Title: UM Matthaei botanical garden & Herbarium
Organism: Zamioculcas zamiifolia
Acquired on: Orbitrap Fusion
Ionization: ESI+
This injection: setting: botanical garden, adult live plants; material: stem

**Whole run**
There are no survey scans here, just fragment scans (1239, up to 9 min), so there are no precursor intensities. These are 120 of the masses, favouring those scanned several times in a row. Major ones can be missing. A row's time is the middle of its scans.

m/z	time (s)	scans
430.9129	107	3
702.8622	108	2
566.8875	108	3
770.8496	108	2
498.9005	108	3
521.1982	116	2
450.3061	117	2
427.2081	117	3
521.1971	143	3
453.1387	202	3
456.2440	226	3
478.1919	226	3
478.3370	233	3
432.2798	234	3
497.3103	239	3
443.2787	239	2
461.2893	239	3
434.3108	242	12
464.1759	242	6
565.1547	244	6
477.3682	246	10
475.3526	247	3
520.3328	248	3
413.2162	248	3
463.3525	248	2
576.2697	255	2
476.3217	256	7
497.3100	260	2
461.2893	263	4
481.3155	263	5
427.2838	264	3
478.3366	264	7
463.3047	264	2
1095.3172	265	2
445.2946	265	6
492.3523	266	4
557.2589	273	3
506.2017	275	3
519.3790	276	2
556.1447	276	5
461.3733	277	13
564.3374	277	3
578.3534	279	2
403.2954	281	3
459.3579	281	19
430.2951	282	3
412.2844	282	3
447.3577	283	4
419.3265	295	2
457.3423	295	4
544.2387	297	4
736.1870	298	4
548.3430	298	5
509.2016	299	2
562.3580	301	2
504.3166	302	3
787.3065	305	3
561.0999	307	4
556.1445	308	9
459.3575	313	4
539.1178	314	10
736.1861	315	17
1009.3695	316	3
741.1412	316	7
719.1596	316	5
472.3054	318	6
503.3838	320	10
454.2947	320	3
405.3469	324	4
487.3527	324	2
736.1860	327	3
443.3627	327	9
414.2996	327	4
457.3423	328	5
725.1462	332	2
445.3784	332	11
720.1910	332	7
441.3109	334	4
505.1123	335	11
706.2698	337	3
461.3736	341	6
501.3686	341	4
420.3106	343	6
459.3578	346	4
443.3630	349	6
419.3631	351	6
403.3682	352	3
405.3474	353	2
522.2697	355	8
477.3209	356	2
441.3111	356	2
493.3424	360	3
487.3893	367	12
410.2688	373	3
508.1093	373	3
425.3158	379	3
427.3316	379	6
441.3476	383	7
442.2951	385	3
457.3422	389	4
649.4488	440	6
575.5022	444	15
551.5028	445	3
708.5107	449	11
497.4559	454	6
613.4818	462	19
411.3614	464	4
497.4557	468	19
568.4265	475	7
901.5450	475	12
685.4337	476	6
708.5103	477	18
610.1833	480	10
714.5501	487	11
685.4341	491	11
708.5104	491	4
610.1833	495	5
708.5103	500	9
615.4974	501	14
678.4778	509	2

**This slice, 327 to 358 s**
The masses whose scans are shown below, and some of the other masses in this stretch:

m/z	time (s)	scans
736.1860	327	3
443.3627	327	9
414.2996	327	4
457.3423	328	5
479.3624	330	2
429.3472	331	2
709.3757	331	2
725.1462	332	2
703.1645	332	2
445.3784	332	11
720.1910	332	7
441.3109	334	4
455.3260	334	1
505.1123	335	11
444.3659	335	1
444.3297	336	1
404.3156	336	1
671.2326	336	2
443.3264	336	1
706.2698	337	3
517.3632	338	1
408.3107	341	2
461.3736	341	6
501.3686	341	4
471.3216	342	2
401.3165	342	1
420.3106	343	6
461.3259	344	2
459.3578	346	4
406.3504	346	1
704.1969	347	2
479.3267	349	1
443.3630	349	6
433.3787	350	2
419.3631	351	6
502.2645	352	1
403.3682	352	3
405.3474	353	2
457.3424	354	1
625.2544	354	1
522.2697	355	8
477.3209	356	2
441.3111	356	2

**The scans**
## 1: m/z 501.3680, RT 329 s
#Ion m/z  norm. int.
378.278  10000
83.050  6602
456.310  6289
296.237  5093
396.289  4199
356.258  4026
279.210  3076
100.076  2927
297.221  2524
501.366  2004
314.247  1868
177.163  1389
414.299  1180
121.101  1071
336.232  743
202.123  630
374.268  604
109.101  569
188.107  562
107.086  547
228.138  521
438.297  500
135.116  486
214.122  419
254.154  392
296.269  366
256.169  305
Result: Ion formula C30H49N2O4+; adduct and structure open.
Assigned peaks: 501.366 C30H49N2O4+ precursor | 456.310 C28H42NO4+ (loss of C2H7N) | 414.299 C26H40NO3+ (loss of C4H9NO) | 396.289 C26H38NO2+ | 374.268 C23H36NO3+ | 356.258 C23H34NO2+ | 314.247 C21H32NO+ | 297.221 C21H29O+ | 296.237 C21H30N+ | 279.210 C21H27+ | 228.138 C15H18NO+ | 214.122 C14H16NO+ | 202.123 C13H16NO+ | 188.107 C12H14NO+ | 177.163 C13H21+ | 135.116 C10H15+ | 121.101 C9H13+ | 109.101 C8H13+ | 107.086 C8H11+ | 100.076 C5H10NO+ | 83.050 C5H7O+

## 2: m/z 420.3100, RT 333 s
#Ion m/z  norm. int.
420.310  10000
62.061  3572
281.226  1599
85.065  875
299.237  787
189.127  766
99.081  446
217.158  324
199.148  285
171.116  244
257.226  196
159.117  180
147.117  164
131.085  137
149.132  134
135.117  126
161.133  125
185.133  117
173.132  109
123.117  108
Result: Ion formula probably C25H42NO4+.
Assigned peaks: 420.310 C25H42NO4+ precursor | 299.237 C21H31O+ | 257.226 C19H29+ | 217.158 C15H21O+ | 199.148 C15H19+ | 189.127 C13H17O+ | 171.116 C13H15+ | 159.117 C12H15+ | 147.117 C11H15+ | 99.081 C6H11O+ | 85.065 C5H9O+ | 62.061 C2H8NO+

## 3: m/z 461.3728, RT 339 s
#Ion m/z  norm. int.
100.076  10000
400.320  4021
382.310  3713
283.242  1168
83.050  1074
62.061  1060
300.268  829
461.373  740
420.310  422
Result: Likely formula C28H48N2O3 ([M+H]+, ion C28H49N2O3+).
Assigned peaks: 461.373 C28H49N2O3+ precursor | 400.320 C26H42NO2+ (loss of C2H7NO) | 382.310 C26H40NO+ | 300.268 C21H34N+ | 283.242 C21H31+ | 100.076 C5H10NO+ | 83.050 C5H7O+ | 62.061 C2H8NO+

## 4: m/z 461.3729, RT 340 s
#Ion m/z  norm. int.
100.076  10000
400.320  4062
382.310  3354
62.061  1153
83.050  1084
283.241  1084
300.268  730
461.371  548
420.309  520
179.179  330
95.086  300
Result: Likely formula C28H48N2O3 ([M+H]+, ion C28H49N2O3+).
Assigned peaks: 461.371 C28H49N2O3+ precursor | 400.320 C26H42NO2+ (loss of C2H7NO) | 382.310 C26H40NO+ | 300.268 C21H34N+ | 283.241 C21H31+ | 100.076 C5H10NO+ | 83.050 C5H7O+ | 62.061 C2H8NO+

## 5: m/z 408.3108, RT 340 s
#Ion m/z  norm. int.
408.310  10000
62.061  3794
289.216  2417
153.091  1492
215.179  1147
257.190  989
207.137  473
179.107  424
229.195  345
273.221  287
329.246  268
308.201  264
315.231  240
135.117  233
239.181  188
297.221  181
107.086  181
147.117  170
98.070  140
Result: Likely formula C24H41NO4 ([M+H]+, ion C24H42NO4+).
Assigned peaks: 408.310 C24H42NO4+ precursor | 315.231 C21H31O2+ | 297.221 C21H29O+ | 289.216 C19H29O2+ | 273.221 C19H29O+ | 229.195 C17H25+ | 215.179 C16H23+ | 207.137 C13H19O2+ | 179.107 C11H15O2+ | 153.091 C9H13O2+ | 147.117 C11H15+ | 135.117 C10H15+ | 107.086 C8H11+ | 62.061 C2H8NO+

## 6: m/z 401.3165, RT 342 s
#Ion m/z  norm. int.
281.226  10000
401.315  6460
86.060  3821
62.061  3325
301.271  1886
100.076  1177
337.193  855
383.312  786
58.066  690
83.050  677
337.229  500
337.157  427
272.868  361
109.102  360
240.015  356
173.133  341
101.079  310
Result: Low-mass fragments fit 100.076 C5H10NO+, 86.060 C4H8NO+.

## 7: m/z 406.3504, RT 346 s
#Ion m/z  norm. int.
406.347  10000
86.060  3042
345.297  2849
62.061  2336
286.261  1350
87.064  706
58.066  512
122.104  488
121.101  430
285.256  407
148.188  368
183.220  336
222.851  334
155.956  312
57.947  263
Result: Likely formula C25H44N2O2 ([M+H]+, ion C25H45N2O2+). The selected precursor is its M+1 isotope peak.

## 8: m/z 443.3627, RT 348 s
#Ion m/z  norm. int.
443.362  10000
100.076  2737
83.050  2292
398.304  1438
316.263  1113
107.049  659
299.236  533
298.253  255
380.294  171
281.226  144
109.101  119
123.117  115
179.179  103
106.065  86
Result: Likely formula C28H46N2O2 ([M+H]+, ion C28H47N2O2+).
Assigned peaks: 443.362 C28H47N2O2+ precursor | 398.304 C26H40NO2+ (loss of C2H7N) | 380.294 C26H38NO+ | 316.263 C21H34NO+ | 299.236 C21H31O+ | 298.253 C21H32N+ | 281.226 C21H29+ | 123.117 C9H15+ | 109.101 C8H13+ | 107.049 C7H7O+ | 100.076 C5H10NO+ | 83.050 C5H7O+
Ranked candidates for C28H46N2O2 [M+H]+: CC(C)=CC(=O)NC1CCC2(C)C(CCC3C2CCC2(C)C3CCC2C(C)N(C)C)C1=O (in silico), p=5% | CC(C)=CC(=O)NC1CCC2(C)C(=CCC3C2CCC2(C)C3CC(O)C2C(C)N(C)C)C1, p=4% | CC(C)=CC(=O)NC1CC2CCC3C4=CCC(C(C)N(C)C)C4(C)CCC3C2(C)CC1O (in silico), p=3% | something else, p=88%

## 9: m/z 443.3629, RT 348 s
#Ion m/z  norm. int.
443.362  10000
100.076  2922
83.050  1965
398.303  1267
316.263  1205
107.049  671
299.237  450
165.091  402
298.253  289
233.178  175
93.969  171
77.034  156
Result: Likely formula C28H46N2O2 ([M+H]+, ion C28H47N2O2+). Class: Steroids and steroid derivatives.
Assigned peaks: 443.362 C28H47N2O2+ precursor | 316.263 C21H34NO+ | 299.237 C21H31O+ | 298.253 C21H32N+ | 165.091 C10H13O2+ | 107.049 C7H7O+ | 100.076 C5H10NO+ | 83.050 C5H7O+
Ranked candidates for C28H46N2O2 [M+H]+: CC(C)=CC(=O)NC1CCC2(C)C(CCC3C2CCC2(C)C3CCC2C(C)N(C)C)C1=O (in silico), p=5% | CC(C)=CC(=O)NC1CCC2(C)C(=CCC3C2CCC2(C)C3CC(O)C2C(C)N(C)C)C1, p=4% | CC(C)=CC(=O)NC1CC2CCC3C4=CCC(C(C)N(C)C)C4(C)CCC3C2(C)CC1O (in silico), p=3% | something else, p=88%

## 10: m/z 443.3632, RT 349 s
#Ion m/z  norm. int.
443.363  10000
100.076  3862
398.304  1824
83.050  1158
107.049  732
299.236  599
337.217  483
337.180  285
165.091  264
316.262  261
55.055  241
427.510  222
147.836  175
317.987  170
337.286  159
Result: Likely formula C28H46N2O2 ([M+H]+, ion C28H47N2O2+). Class: Steroids and steroid derivatives.
Assigned peaks: 443.363 C28H47N2O2+ precursor | 398.304 C26H40NO2+ (loss of C2H7N) | 316.262 C21H34NO+ | 299.236 C21H31O+ | 165.091 C10H13O2+ | 107.049 C7H7O+ | 100.076 C5H10NO+ | 83.050 C5H7O+ | 55.055 C4H7+
Ranked candidates for C28H46N2O2 [M+H]+: CC(C)=CC(=O)NC1CCC2(C)C(CCC3C2CCC2(C)C3CCC2C(C)N(C)C)C1=O (in silico), p=5% | CC(C)=CC(=O)NC1CCC2(C)C(=CCC3C2CCC2(C)C3CC(O)C2C(C)N(C)C)C1, p=4% | CC(C)=CC(=O)NC1CC2CCC3C4=CCC(C(C)N(C)C)C4(C)CCC3C2(C)CC1O (in silico), p=3% | something else, p=88%

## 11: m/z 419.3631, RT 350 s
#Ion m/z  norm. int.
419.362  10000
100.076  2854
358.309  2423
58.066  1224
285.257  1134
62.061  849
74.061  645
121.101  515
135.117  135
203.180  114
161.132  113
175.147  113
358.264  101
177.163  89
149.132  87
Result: Likely formula C26H46N2O2 ([M+H]+, ion C26H47N2O2+).
Assigned peaks: 419.362 C26H47N2O2+ precursor | 358.309 C24H40NO+ (loss of C2H7NO) | 285.257 C21H33+ | 135.117 C10H15+ | 121.101 C9H13+ | 100.076 C5H10NO+ | 74.061 C3H8NO+ | 62.061 C2H8NO+ | 58.066 C3H8N+
Ranked candidates for C26H46N2O2 [M+H]+: CC(=O)N(C)C(C)C1CCC2C3CCC4CC([N+](C)(C)[O-])CCC4(C)C3CCC21C (in silico), p=19% | something else, p=81%

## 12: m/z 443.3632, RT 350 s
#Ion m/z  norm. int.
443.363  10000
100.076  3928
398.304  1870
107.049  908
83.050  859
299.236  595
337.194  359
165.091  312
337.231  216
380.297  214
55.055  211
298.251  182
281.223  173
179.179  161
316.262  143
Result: Likely formula C28H46N2O2 ([M+H]+, ion C28H47N2O2+).
Assigned peaks: 443.363 C28H47N2O2+ precursor | 398.304 C26H40NO2+ (loss of C2H7N) | 299.236 C21H31O+ | 281.223 C16H29N2O2+ | 179.179 C13H23+ | 165.091 C10H13O2+ | 107.049 C7H7O+ | 100.076 C5H10NO+ | 83.050 C5H7O+ | 55.055 C4H7+
Ranked candidates for C28H46N2O2 [M+H]+: CC(C)=CC(=O)NC1CCC2(C)C(CCC3C2CCC2(C)C3CCC2C(C)N(C)C)C1=O (in silico), p=5% | CC(C)=CC(=O)NC1CCC2(C)C(=CCC3C2CCC2(C)C3CC(O)C2C(C)N(C)C)C1, p=4% | CC(C)=CC(=O)NC1CC2CCC3C4=CCC(C(C)N(C)C)C4(C)CCC3C2(C)CC1O (in silico), p=3% | something else, p=88%

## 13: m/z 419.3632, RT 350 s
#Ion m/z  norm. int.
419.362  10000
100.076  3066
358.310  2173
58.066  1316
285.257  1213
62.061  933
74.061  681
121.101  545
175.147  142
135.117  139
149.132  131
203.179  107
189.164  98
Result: Likely formula C26H46N2O2 ([M+H]+, ion C26H47N2O2+).
Assigned peaks: 419.362 C26H47N2O2+ precursor | 358.310 C24H40NO+ (loss of C2H7NO) | 285.257 C21H33+ | 175.147 C13H19+ | 149.132 C11H17+ | 135.117 C10H15+ | 121.101 C9H13+ | 100.076 C5H10NO+ | 74.061 C3H8NO+ | 62.061 C2H8NO+ | 58.066 C3H8N+
Ranked candidates for C26H46N2O2 [M+H]+: CC(=O)N(C)C(C)C1CCC2C3CCC4CC([N+](C)(C)[O-])CCC4(C)C3CCC21C (in silico), p=19% | something else, p=81%

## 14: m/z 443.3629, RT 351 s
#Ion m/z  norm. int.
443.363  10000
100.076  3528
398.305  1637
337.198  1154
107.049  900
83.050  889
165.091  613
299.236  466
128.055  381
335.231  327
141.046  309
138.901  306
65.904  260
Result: Likely formula C28H46N2O2 ([M+H]+, ion C28H47N2O2+).
Assigned peaks: 443.363 C28H47N2O2+ precursor | 398.305 C26H40NO2+ (loss of C2H7N) | 299.236 C21H31O+ | 165.091 C10H13O2+ | 107.049 C7H7O+ | 100.076 C5H10NO+ | 83.050 C5H7O+
Ranked candidates for C28H46N2O2 [M+H]+: CC(C)=CC(=O)NC1CCC2(C)C(CCC3C2CCC2(C)C3CCC2C(C)N(C)C)C1=O (in silico), p=5% | CC(C)=CC(=O)NC1CCC2(C)C(=CCC3C2CCC2(C)C3CC(O)C2C(C)N(C)C)C1, p=4% | CC(C)=CC(=O)NC1CC2CCC3C4=CCC(C(C)N(C)C)C4(C)CCC3C2(C)CC1O (in silico), p=3% | something else, p=88%

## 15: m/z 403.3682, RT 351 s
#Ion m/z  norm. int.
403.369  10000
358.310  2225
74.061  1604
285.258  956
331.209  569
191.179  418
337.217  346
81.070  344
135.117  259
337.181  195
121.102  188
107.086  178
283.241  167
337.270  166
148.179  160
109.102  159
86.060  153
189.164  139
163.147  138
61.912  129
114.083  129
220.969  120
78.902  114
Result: Likely formula C26H46N2O ([M+H]+, ion C26H47N2O+). Class: Steroids and steroid derivatives.
Assigned peaks: 403.369 C26H47N2O+ precursor | 358.310 C24H40NO+ (loss of C2H7N) | 285.258 C21H33+ | 191.179 C14H23+ | 189.164 C14H21+ | 163.147 C12H19+ | 135.117 C10H15+ | 121.102 C9H13+ | 109.102 C8H13+ | 107.086 C8H11+ | 86.060 C4H8NO+ | 81.070 C6H9+ | 74.061 C3H8NO+
Ranked candidates for C26H46N2O [M+H]+: isosarcodine, CC(=O)N(C)C1CCC2(C)C(CCC3C2CCC2(C)C3CCC2C(C)N(C)C)C1, p=13% | Epipachysamine a, CC(=O)N(C)C(C)C1CCC2C3CCC4CC(N(C)C)CCC4(C)C3CCC21C, p=10% | something else, p=77%

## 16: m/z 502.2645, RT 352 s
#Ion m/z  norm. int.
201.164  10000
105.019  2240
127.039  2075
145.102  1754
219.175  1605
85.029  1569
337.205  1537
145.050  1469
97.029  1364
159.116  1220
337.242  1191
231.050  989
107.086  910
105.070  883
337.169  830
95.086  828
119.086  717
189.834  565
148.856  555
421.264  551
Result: Likely formula C24H36O10 ([M+NH4]+, ion C24H40NO10+).
Assigned peaks: 231.050 C9H11O7+ | 219.175 C15H23O+ | 201.164 C15H21+ | 159.116 C12H15+ | 145.102 C11H13+ | 145.050 C6H9O4+ | 127.039 C6H7O3+ | 119.086 C9H11+ | 107.086 C8H11+ | 105.070 C8H9+ | 105.019 C3H5O4+ | 97.029 C5H5O2+ | 95.086 C7H11+ | 85.029 C4H5O2+

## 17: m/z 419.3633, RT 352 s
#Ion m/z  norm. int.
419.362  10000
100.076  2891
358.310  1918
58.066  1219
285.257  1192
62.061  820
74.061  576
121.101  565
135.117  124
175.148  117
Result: Likely formula C26H46N2O2 ([M+H]+, ion C26H47N2O2+).
Assigned peaks: 419.362 C26H47N2O2+ precursor | 358.310 C24H40NO+ (loss of C2H7NO) | 285.257 C21H33+ | 175.148 C13H19+ | 135.117 C10H15+ | 121.101 C9H13+ | 100.076 C5H10NO+ | 74.061 C3H8NO+ | 62.061 C2H8NO+ | 58.066 C3H8N+
Ranked candidates for C26H46N2O2 [M+H]+: CC(=O)N(C)C(C)C1CCC2C3CCC4CC([N+](C)(C)[O-])CCC4(C)C3CCC21C (in silico), p=19% | something else, p=81%

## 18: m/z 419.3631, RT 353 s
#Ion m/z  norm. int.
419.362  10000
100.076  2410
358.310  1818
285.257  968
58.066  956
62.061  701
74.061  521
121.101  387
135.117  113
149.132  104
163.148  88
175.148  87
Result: Likely formula C26H46N2O2 ([M+H]+, ion C26H47N2O2+). Class: Steroids and steroid derivatives.
Assigned peaks: 419.362 C26H47N2O2+ precursor | 358.310 C24H40NO+ (loss of C2H7NO) | 285.257 C21H33+ | 149.132 C11H17+ | 135.117 C10H15+ | 121.101 C9H13+ | 100.076 C5H10NO+ | 74.061 C3H8NO+ | 62.061 C2H8NO+ | 58.066 C3H8N+
Ranked candidates for C26H46N2O2 [M+H]+: CC(=O)N(C)C(C)C1CCC2C3CCC4CC([N+](C)(C)[O-])CCC4(C)C3CCC21C (in silico), p=19% | something else, p=81%

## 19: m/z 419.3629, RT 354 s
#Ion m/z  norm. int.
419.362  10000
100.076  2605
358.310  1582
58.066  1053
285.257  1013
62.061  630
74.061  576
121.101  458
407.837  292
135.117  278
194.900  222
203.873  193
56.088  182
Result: Likely formula C26H46N2O2 ([M+H]+, ion C26H47N2O2+).
Assigned peaks: 419.362 C26H47N2O2+ precursor | 358.310 C24H40NO+ (loss of C2H7NO) | 285.257 C21H33+ | 135.117 C10H15+ | 121.101 C9H13+ | 100.076 C5H10NO+ | 74.061 C3H8NO+ | 62.061 C2H8NO+ | 58.066 C3H8N+
Ranked candidates for C26H46N2O2 [M+H]+: CC(=O)N(C)C(C)C1CCC2C3CCC4CC([N+](C)(C)[O-])CCC4(C)C3CCC21C (in silico), p=19% | something else, p=81%

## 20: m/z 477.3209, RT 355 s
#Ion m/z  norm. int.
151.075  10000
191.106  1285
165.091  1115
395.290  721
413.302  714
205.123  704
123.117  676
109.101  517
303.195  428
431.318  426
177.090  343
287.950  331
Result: Ion formula C28H45O6+; adduct and structure open.
Assigned peaks: 303.195 C19H27O3+ | 205.123 C13H17O2+ | 191.106 C12H15O2+ | 165.091 C10H13O2+ | 151.075 C9H11O2+ | 123.117 C9H15+ | 109.101 C8H13+

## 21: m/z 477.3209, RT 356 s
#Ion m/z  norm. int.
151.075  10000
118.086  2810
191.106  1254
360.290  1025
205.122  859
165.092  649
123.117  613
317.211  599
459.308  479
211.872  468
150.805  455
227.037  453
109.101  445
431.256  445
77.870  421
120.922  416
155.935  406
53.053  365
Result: Ion formula probably C28H45O6+.
Assigned peaks: 317.211 C20H29O3+ | 205.122 C13H17O2+ | 191.106 C12H15O2+ | 165.092 C10H13O2+ | 151.075 C9H11O2+ | 123.117 C9H15+ | 109.101 C8H13+

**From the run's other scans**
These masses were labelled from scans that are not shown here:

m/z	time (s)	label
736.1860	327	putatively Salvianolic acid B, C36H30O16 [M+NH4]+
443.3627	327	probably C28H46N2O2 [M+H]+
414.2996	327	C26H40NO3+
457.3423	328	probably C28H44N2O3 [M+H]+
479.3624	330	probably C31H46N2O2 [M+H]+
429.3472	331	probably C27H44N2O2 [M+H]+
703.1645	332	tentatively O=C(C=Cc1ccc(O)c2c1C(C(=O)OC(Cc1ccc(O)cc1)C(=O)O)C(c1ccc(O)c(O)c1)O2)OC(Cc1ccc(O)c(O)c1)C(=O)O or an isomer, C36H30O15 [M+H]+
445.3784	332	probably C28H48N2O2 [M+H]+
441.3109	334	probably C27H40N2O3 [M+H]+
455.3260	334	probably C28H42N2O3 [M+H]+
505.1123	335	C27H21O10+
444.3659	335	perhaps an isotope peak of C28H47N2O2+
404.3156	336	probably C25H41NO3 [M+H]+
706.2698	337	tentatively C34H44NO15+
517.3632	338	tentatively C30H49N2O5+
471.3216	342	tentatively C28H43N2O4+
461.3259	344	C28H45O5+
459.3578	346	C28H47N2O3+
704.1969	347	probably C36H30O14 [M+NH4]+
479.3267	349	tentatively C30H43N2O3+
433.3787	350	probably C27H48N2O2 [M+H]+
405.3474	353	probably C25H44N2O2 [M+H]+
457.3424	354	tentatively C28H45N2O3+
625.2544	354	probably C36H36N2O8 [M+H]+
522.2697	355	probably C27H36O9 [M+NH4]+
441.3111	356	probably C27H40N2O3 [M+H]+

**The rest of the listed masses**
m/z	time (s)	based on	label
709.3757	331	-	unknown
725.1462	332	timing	probably [M+Na]+ of the molecule that gives 703.1645 (C36H30O15)
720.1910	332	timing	probably [M+NH4]+ of the molecule that gives 703.1645 (C36H30O15)
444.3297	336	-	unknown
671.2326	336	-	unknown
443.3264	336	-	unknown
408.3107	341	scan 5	probably C24H41NO4 [M+H]+
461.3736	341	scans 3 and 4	probably C28H48N2O3 [M+H]+
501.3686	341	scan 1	C30H49N2O4+
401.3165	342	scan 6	unknown
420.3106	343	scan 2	tentatively C25H42NO4+
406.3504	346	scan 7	perhaps an isotope peak of C25H45N2O2+
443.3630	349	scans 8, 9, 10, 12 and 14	probably C28H46N2O2 [M+H]+
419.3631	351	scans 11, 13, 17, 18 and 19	probably C26H46N2O2 [M+H]+
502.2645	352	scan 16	probably C24H36O10 [M+NH4]+
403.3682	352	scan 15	probably C26H46N2O [M+H]+
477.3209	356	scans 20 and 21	C28H45O6+

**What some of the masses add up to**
- At 332 s, 3 masses probably come from one molecule, tentatively O=C(C=Cc1ccc(O)c2c1C(C(=O)OC(Cc1ccc(O)cc1)C(=O)O)C(c1ccc(O)c(O)c1)O2)OC(Cc1ccc(O)c(O)c1)C(=O)O or an isomer (C36H30O15): 703.1645 [M+H]+, 725.1462 [M+Na]+ and 720.1910 [M+NH4]+.